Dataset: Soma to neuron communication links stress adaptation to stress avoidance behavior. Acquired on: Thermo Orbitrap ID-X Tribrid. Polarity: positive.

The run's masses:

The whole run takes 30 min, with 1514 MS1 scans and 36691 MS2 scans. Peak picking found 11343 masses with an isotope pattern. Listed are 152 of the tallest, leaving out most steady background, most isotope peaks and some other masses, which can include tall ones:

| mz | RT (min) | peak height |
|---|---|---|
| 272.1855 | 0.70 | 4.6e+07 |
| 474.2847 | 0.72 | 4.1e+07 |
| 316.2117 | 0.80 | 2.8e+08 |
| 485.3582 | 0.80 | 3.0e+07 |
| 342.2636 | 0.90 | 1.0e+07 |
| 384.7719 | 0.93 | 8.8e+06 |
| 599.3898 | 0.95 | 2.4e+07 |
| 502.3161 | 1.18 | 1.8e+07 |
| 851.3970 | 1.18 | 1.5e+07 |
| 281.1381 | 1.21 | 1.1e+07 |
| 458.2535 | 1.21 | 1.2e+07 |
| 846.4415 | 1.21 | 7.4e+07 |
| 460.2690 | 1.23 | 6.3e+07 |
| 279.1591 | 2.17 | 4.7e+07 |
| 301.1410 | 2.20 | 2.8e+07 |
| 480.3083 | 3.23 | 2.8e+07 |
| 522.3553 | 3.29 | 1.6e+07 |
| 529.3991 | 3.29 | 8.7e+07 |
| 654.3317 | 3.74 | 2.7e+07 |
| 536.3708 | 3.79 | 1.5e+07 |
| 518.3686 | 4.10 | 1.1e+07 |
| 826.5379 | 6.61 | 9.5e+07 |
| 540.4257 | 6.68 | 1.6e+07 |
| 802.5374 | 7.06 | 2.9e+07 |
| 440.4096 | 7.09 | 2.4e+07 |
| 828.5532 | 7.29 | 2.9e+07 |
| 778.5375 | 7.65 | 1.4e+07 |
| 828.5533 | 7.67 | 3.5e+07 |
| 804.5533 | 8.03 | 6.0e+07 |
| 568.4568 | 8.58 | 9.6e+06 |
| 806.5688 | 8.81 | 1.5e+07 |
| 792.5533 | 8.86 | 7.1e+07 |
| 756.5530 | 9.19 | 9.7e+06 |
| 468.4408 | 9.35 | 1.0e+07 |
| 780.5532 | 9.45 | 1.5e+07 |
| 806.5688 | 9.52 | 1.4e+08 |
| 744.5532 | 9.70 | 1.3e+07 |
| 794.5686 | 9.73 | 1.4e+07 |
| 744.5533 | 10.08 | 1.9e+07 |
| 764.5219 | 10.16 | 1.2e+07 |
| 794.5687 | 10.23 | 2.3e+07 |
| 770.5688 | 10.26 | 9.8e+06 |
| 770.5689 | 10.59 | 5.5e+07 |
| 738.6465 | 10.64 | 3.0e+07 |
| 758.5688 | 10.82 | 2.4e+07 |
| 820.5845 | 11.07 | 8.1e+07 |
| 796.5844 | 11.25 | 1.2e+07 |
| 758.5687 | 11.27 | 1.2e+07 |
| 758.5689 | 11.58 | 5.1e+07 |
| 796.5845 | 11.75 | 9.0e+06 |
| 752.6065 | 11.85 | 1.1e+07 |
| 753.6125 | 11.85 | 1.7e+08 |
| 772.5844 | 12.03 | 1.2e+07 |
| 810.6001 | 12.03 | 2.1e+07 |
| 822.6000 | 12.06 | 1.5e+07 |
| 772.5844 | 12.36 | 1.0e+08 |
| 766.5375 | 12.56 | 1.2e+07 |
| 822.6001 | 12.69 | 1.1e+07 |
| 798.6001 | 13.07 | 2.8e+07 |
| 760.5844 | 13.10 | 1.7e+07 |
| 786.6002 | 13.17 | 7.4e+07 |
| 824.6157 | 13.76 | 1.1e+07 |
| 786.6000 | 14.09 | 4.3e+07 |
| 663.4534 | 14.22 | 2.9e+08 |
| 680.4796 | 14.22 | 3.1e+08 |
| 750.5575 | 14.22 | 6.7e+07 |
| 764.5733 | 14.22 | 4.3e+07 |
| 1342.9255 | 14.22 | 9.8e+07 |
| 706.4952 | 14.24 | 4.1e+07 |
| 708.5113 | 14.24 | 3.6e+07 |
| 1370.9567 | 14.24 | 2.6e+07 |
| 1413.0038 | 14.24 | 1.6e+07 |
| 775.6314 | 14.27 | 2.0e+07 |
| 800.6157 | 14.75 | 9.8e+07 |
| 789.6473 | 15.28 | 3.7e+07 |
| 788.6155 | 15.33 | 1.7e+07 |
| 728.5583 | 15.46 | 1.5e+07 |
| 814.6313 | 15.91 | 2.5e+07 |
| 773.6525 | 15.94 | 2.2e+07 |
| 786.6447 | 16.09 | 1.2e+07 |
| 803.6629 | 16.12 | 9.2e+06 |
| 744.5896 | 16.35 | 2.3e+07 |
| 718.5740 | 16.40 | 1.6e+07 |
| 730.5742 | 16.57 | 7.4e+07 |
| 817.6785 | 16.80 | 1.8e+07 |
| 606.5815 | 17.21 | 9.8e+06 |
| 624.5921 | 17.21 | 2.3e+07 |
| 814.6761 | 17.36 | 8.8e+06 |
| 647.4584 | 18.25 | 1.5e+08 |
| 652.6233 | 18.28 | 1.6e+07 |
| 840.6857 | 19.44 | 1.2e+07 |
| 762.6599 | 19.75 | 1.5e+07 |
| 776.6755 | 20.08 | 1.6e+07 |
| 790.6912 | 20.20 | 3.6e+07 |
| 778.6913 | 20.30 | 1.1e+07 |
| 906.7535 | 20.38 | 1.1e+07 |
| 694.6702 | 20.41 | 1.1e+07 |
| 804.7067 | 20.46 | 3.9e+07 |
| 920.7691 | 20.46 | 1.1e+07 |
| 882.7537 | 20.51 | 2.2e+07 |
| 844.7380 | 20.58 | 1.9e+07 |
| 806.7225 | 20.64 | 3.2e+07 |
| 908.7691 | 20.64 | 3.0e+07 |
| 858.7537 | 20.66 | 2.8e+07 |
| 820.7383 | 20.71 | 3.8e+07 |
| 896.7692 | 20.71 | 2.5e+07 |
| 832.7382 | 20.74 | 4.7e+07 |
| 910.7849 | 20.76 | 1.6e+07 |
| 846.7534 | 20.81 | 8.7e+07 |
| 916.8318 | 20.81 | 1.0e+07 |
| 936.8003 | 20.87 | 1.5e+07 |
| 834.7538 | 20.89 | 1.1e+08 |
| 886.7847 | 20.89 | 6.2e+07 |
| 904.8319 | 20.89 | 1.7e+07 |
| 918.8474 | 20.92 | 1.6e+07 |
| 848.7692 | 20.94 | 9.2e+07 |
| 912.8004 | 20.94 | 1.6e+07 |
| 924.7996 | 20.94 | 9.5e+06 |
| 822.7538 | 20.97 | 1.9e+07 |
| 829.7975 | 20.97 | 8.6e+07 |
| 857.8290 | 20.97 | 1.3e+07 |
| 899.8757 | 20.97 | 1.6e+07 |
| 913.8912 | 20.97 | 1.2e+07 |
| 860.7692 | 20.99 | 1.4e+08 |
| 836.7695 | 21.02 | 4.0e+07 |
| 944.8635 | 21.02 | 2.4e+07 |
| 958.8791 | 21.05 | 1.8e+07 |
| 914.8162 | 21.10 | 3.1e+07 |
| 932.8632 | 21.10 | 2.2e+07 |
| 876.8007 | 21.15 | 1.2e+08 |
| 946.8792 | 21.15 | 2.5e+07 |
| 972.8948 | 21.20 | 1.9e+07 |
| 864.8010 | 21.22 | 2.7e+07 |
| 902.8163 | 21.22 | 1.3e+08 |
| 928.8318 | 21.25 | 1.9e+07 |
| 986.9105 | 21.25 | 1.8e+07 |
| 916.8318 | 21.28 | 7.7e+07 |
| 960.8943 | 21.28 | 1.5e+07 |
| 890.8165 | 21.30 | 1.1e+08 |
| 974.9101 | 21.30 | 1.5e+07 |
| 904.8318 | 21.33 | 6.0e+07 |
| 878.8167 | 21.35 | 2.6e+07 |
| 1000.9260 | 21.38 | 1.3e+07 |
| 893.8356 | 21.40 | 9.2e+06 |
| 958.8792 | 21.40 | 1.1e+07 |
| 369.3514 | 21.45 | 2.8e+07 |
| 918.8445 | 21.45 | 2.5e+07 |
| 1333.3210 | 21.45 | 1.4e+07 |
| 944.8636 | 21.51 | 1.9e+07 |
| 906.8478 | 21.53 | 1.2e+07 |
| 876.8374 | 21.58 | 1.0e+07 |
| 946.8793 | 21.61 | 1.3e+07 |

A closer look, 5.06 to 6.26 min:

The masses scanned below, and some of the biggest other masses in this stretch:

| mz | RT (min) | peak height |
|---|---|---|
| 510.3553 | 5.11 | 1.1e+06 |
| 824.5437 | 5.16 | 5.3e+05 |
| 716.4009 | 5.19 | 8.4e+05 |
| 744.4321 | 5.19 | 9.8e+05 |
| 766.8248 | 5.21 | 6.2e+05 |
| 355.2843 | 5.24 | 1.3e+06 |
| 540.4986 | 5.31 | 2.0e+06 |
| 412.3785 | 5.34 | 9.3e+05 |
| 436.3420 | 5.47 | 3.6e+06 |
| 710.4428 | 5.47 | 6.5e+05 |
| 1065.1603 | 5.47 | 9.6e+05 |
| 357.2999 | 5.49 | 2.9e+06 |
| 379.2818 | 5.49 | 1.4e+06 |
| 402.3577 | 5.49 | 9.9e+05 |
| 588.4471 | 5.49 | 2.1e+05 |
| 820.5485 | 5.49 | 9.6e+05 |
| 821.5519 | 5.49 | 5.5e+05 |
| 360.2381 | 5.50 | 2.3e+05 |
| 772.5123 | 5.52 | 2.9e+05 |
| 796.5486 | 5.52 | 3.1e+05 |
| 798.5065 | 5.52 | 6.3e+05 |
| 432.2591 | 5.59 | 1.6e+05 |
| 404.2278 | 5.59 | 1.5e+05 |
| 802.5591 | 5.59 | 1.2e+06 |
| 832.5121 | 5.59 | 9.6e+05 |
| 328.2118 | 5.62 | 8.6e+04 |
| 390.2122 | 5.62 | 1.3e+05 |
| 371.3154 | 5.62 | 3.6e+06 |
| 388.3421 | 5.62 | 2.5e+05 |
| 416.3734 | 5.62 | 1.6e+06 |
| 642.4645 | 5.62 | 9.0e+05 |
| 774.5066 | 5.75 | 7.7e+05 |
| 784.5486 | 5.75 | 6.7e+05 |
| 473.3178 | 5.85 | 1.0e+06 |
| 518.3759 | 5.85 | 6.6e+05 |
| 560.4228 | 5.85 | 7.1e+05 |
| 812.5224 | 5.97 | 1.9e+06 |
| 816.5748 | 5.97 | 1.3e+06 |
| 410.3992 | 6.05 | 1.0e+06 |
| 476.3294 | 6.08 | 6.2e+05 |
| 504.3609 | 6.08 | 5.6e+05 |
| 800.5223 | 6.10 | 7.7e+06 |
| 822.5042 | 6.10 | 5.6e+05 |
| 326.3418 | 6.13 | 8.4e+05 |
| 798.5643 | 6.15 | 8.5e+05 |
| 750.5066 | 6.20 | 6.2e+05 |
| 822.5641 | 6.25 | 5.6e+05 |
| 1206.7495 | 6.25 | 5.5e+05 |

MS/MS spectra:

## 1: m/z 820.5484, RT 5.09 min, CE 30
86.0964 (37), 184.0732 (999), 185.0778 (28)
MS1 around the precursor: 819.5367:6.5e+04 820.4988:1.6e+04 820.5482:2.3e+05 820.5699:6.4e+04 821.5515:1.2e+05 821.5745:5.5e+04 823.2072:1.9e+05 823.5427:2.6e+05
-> Probably PC 38:7;O, C46H78NO9P, as [M+H]+.
Assigned peaks:
  184.0732: C5H15NO4P+

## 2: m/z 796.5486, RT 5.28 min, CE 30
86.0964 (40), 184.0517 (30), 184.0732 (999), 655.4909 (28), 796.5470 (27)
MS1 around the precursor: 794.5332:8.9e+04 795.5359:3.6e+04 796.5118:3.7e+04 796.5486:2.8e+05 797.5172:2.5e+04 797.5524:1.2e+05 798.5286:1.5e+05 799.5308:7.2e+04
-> Likely formula C44H78NO9P ([M+H]+, ion C44H79NO9P+). Class: Glycerophospholipids.
Assigned peaks:
  796.5470: C44H79NO9P+ precursor
  184.0732: C5H15NO4P+
  86.0964: C5H12N+

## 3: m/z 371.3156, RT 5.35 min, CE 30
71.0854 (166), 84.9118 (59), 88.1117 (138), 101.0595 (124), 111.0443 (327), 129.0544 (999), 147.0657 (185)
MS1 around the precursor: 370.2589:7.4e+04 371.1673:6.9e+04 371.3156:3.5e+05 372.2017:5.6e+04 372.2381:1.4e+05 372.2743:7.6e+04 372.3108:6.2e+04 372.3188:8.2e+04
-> Di(2-ethylhexyl) adipate, C22H42O4, [M+H]+, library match (level 2). SMILES CCCCC(CC)COC(=O)CCCCC(=O)OCC(CC)CCCC. Belongs to Lipids and lipid-like molecules / Fatty Acyls.
Assigned peaks:
  147.0657: C6H11O4+
  129.0544: C6H9O3+
  111.0443: C6H7O2+
  101.0595: C5H9O2+
  71.0854: C5H11+

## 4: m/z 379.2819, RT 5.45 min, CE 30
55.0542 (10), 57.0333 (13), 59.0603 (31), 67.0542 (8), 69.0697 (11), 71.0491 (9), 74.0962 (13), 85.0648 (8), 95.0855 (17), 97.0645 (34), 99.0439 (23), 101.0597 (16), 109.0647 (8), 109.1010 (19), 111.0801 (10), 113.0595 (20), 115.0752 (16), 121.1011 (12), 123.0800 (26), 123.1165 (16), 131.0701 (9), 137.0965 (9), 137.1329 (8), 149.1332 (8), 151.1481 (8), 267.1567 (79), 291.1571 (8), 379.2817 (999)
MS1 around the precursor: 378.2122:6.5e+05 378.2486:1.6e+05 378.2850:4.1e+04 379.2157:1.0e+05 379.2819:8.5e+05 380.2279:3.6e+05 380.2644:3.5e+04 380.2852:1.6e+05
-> Likely formula C21H40O4 ([M+Na]+, ion C21H40NaO4+). Class: Fatty Acyls. This ion alone may not settle the call.
Assigned peaks:
  379.2817: C21H40NaO4+ precursor
  267.1567: C13H24NaO4+
  151.1481: C11H19+
  149.1332: C11H17+
  137.1329: C10H17+
  137.0965: C9H13O+
  131.0701: C6H11O3+
  123.1165: C9H15+
  123.0800: C8H11O+
  121.1011: C9H13+
  115.0752: C6H11O2+
  113.0595: C6H9O2+
  111.0801: C7H11O+
  109.1010: C8H13+
  109.0647: C7H9O+
  101.0597: C5H9O2+
  99.0439: C5H7O2+
  97.0645: C6H9O+
  95.0855: C7H11+
  85.0648: C5H9O+
  71.0491: C4H7O+
  69.0697: C5H9+
  67.0542: C5H7+
  57.0333: C3H5O+
  55.0542: C4H7+

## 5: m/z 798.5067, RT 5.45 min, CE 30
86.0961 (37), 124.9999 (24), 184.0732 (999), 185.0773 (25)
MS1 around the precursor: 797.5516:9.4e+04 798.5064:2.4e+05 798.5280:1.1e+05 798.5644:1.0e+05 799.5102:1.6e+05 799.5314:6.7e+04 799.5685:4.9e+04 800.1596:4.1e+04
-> Level 3: PC 38:10 | C46H72NO8P | [M+H]+.
Assigned peaks:
  184.0732: C5H15NO4P+

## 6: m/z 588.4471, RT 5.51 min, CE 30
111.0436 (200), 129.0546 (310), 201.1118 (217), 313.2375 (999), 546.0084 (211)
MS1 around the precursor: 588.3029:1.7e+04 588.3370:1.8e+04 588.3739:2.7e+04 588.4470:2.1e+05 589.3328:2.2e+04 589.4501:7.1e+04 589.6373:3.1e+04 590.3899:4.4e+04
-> Likely formula C32H58O8 ([M+NH4]+, ion C32H62NO8+).
Assigned peaks:
  313.2375: C18H33O4+
  201.1118: C10H17O4+
  129.0546: C6H9O3+
  111.0436: C6H7O2+

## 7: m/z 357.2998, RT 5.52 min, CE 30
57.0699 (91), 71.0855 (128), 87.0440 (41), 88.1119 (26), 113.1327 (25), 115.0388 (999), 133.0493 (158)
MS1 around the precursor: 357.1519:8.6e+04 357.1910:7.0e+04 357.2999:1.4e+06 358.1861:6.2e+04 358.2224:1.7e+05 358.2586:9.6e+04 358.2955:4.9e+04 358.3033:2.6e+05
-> Appears at about the same time as scan 4, and together they fit one molecule, C21H40O4, as [M+Na]+ there and [M+H]+ here. That would make the ion C21H41O4+.
Assigned peaks:
  133.0493: C5H9O4+
  115.0388: C5H7O3+
  87.0440: C4H7O2+
  71.0855: C5H11+
  57.0699: C4H9+
Possible structures for C21H40O4 [M+H]+ (probability):
  bis(2-ethylhexyl) pentanedioate, CCCCC(CC)COC(=O)CCCC(=O)OCC(CC)CCCC (0.14)
  bis(2-ethylhexyl) 2-methylbutanedioate, CCCCC(CC)COC(=O)CC(C)C(=O)OCC(CC)CCCC (0.03)
  not listed (0.83)

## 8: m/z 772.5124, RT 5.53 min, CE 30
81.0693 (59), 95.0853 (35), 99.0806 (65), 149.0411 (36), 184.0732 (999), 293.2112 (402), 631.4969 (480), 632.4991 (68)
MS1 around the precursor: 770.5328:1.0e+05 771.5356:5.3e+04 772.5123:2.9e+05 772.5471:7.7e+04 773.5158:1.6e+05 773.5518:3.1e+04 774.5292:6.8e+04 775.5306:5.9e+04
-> Ion formula C41H75NO10P+; adduct and structure open.
Assigned peaks:
  293.2112: C18H29O3+
  184.0732: C5H15NO4P+
  99.0806: C6H11O+
  81.0693: C6H9+

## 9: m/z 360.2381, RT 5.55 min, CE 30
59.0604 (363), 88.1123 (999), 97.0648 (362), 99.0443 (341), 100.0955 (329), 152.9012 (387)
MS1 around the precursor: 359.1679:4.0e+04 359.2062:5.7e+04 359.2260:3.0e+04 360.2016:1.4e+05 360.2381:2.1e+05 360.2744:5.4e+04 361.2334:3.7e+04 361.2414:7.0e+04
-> Ion formula C18H34NO6+; adduct and structure open. This ion alone may not settle the call.
Assigned peaks:
  99.0443: C5H7O2+
  97.0648: C6H9O+
  88.1123: C5H14N+

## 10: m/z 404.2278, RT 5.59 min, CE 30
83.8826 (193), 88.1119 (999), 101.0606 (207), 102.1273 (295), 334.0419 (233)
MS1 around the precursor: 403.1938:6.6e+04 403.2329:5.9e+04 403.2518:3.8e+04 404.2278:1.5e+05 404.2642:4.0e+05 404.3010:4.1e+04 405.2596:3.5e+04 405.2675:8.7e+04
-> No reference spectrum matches. No confident formula. Fragments with one fitting formula: 102.1273 C6H16N+, 88.1119 C5H14N+. The spectrum may be mixed.

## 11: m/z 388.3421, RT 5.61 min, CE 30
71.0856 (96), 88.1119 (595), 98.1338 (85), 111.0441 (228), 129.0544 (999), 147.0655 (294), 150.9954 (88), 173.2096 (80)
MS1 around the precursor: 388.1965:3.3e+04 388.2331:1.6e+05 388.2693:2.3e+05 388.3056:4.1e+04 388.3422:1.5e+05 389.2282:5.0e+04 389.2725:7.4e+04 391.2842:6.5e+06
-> This mass peaks at the same time as that of scan 3, and together they fit one molecule, C22H42O4, as [M+H]+ there and [M+NH4]+ here. The ion is then C22H46NO4+.
Assigned peaks:
  147.0655: C6H11O4+
  129.0544: C6H9O3+
  111.0441: C6H7O2+
  71.0856: C5H11+

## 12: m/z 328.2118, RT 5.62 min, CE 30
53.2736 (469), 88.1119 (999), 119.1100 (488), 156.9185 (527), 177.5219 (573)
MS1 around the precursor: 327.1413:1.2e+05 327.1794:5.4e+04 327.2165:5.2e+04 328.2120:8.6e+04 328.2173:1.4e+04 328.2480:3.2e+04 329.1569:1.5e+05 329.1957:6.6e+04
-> Ion formula probably C17H30NO5+. This ion alone may not settle the call. Much of the strong signal is not assigned to this ion. The spectrum may be mixed.

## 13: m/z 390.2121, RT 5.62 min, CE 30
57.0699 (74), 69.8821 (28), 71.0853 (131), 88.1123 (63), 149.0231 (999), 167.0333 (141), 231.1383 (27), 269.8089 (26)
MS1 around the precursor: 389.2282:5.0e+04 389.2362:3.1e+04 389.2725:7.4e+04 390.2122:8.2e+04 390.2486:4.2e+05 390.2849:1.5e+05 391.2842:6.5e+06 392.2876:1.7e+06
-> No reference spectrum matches. No confident formula. Fragments with one fitting formula: 88.1123 C5H14N+, 71.0853 C5H11+, 57.0699 C4H9+. The spectrum may be mixed.

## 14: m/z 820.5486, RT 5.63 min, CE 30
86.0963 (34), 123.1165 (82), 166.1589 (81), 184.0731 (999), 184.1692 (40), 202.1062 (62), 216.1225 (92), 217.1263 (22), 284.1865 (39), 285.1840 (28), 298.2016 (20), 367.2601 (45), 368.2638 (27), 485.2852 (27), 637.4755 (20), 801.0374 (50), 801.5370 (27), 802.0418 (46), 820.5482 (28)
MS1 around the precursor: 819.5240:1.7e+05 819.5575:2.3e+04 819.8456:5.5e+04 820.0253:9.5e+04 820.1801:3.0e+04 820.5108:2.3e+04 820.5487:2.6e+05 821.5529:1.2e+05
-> Probably PC 38:7;O, C46H78NO9P, as [M+H]+.
Assigned peaks:
  820.5482: C46H79NO9P+ precursor
  367.2601: C18H40O5P+
  216.1225: C10H18NO4+
  202.1062: C9H16NO4+
  184.0731: C5H15NO4P+
  166.1589: C11H20N+
  123.1165: C9H15+

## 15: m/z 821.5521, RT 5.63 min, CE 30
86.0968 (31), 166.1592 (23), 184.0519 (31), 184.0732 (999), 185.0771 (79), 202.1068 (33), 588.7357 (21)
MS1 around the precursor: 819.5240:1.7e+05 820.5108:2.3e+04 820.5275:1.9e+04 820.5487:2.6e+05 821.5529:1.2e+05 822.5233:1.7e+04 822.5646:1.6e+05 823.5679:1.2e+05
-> Probably PC 38:7;O, C46H78NO9P, as [M+H]+. The selected precursor is its M+1 isotope peak.

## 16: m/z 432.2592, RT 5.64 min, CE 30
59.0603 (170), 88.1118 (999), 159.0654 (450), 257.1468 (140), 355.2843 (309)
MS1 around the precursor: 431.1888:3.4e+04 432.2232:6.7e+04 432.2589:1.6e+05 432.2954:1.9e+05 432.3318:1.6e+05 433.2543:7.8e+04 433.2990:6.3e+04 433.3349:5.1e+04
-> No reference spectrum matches. No confident formula. Fragments with one fitting formula: 88.1118 C5H14N+, 59.0603 C2H7N2+. The spectrum may be mixed.

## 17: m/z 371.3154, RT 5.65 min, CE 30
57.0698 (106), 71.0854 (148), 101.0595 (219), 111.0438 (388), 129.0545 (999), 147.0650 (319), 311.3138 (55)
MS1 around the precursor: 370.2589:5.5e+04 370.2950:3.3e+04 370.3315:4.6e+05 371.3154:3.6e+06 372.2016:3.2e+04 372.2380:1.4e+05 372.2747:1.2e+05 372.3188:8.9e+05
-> Neutral formula C22H42O4 ([M+H]+); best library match Di(2-ethylhexyl) adipate, SMILES CCCCC(CC)COC(=O)CCCCC(=O)OCC(CC)CCCC. (Lipids and lipid-like molecules > Fatty Acyls).
Assigned peaks:
  147.0650: C6H11O4+
  129.0545: C6H9O3+
  111.0438: C6H7O2+
  101.0595: C5H9O2+
  71.0854: C5H11+
  57.0698: C4H9+ from *CCCC

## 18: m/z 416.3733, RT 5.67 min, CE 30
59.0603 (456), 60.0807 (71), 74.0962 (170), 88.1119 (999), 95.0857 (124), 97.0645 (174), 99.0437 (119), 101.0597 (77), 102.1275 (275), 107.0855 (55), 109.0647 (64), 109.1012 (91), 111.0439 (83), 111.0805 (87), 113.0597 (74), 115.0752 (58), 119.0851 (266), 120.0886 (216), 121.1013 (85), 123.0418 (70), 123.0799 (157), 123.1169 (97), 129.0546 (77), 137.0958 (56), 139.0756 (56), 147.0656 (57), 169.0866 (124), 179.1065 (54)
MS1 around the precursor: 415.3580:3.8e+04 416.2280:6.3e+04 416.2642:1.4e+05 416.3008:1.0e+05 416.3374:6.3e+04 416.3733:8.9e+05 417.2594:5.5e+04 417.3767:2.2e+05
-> Ion formula C24H50NO4+; adduct and structure open.
Assigned peaks:
  179.1065: C11H15O2+
  169.0866: C9H13O3+
  147.0656: C6H11O4+
  139.0756: C8H11O2+
  137.0958: C9H13O+
  129.0546: C6H9O3+
  123.1169: C9H15+
  123.0799: C8H11O+
  121.1013: C9H13+
  119.0851: C9H11+
  115.0752: C6H11O2+
  113.0597: C6H9O2+
  111.0805: C7H11O+
  111.0439: C6H7O2+
  109.1012: C8H13+
  109.0647: C7H9O+
  107.0855: C8H11+
  101.0597: C5H9O2+
  99.0437: C5H7O2+
  97.0645: C6H9O+
  95.0857: C7H11+

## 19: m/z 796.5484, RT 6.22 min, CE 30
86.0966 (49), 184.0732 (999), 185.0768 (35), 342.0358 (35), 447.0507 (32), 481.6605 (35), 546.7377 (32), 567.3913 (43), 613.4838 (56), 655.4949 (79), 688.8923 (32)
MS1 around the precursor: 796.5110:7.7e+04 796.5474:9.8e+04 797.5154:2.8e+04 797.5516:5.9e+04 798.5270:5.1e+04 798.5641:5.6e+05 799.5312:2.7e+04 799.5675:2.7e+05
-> Likely formula C44H78NO9P ([M+H]+, ion C44H79NO9P+). Class: Glycerophospholipids.
Assigned peaks:
  184.0732: C5H15NO4P+
  86.0966: C5H12N+

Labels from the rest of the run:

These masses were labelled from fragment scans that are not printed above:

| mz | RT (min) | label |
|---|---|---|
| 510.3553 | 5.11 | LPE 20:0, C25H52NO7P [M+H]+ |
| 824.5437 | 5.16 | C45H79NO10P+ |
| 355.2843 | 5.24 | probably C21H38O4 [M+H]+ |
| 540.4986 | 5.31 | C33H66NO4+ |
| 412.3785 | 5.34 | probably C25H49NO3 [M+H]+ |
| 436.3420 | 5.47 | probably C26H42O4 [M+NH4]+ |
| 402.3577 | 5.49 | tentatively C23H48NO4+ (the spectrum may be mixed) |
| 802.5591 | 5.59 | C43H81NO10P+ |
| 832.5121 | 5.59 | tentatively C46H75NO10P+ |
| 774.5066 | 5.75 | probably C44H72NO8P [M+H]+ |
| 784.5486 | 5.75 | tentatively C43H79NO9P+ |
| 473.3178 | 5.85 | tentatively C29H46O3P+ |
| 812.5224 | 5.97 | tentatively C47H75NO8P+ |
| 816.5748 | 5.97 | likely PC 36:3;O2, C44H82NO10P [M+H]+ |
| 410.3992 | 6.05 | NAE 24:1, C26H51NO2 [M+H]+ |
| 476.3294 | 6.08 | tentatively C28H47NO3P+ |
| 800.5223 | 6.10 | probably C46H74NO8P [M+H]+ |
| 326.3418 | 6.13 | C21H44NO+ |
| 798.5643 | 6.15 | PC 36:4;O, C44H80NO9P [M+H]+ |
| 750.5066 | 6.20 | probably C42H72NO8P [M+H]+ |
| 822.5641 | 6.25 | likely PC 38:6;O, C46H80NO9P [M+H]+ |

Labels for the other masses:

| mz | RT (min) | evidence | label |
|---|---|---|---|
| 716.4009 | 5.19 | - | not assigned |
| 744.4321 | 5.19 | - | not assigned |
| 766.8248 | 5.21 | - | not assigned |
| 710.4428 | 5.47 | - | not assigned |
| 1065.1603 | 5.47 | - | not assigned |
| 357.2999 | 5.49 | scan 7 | probably C21H40O4 [M+H]+ |
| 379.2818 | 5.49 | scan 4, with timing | probably [M+Na]+ of the molecule that gives 357.2999 (C21H40O4) |
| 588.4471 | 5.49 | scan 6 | probably C32H58O8 [M+NH4]+ |
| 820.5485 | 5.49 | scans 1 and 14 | likely PC 38:7;O, C46H78NO9P [M+H]+ |
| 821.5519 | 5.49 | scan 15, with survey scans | probably an isotope peak of 820.5485 |
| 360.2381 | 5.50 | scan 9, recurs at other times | probably C18H34NO6+ (perhaps background, or a peak's tail) |
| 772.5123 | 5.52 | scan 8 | C41H75NO10P+ |
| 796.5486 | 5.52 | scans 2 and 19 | probably C44H78NO9P [M+H]+ |
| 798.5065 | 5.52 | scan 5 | PC 38:10, C46H72NO8P [M+H]+ |
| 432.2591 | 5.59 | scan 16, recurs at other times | not assigned (perhaps background, or a peak's tail) |
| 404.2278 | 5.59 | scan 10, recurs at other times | not assigned (perhaps background, or a peak's tail) |
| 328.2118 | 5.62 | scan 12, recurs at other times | tentatively C17H30NO5+ (the spectrum may be mixed) (perhaps background, or a peak's tail) |
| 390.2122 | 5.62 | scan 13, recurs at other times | not assigned (perhaps background, or a peak's tail) |
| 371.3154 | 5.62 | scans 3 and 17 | putatively Di(2-ethylhexyl) adipate, C22H42O4 [M+H]+, usually a lab contaminant |
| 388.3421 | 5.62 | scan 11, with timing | probably [M+NH4]+ of the molecule that gives 371.3154 (putatively Di(2-ethylhexyl) adipate), usually a lab contaminant |
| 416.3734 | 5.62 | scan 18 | C24H50NO4+ |
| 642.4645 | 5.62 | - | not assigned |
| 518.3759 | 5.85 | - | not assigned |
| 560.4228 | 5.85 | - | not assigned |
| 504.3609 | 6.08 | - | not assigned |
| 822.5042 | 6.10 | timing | probably [M+Na]+ of the molecule that gives 800.5223 (C46H74NO8P) |
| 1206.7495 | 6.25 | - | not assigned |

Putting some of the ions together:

- At 5.49 min, 2 masses probably come from one molecule, C21H40O4: 357.2999 [M+H]+ and 379.2818 [M+Na]+.
- At 5.62 min, 2 masses probably come from one molecule, putatively Di(2-ethylhexyl) adipate (C22H42O4), usually a lab contaminant: 371.3154 [M+H]+ and 388.3421 [M+NH4]+.
- At 6.10 min, 2 masses probably come from one molecule, C46H74NO8P: 800.5223 [M+H]+ and 822.5042 [M+Na]+.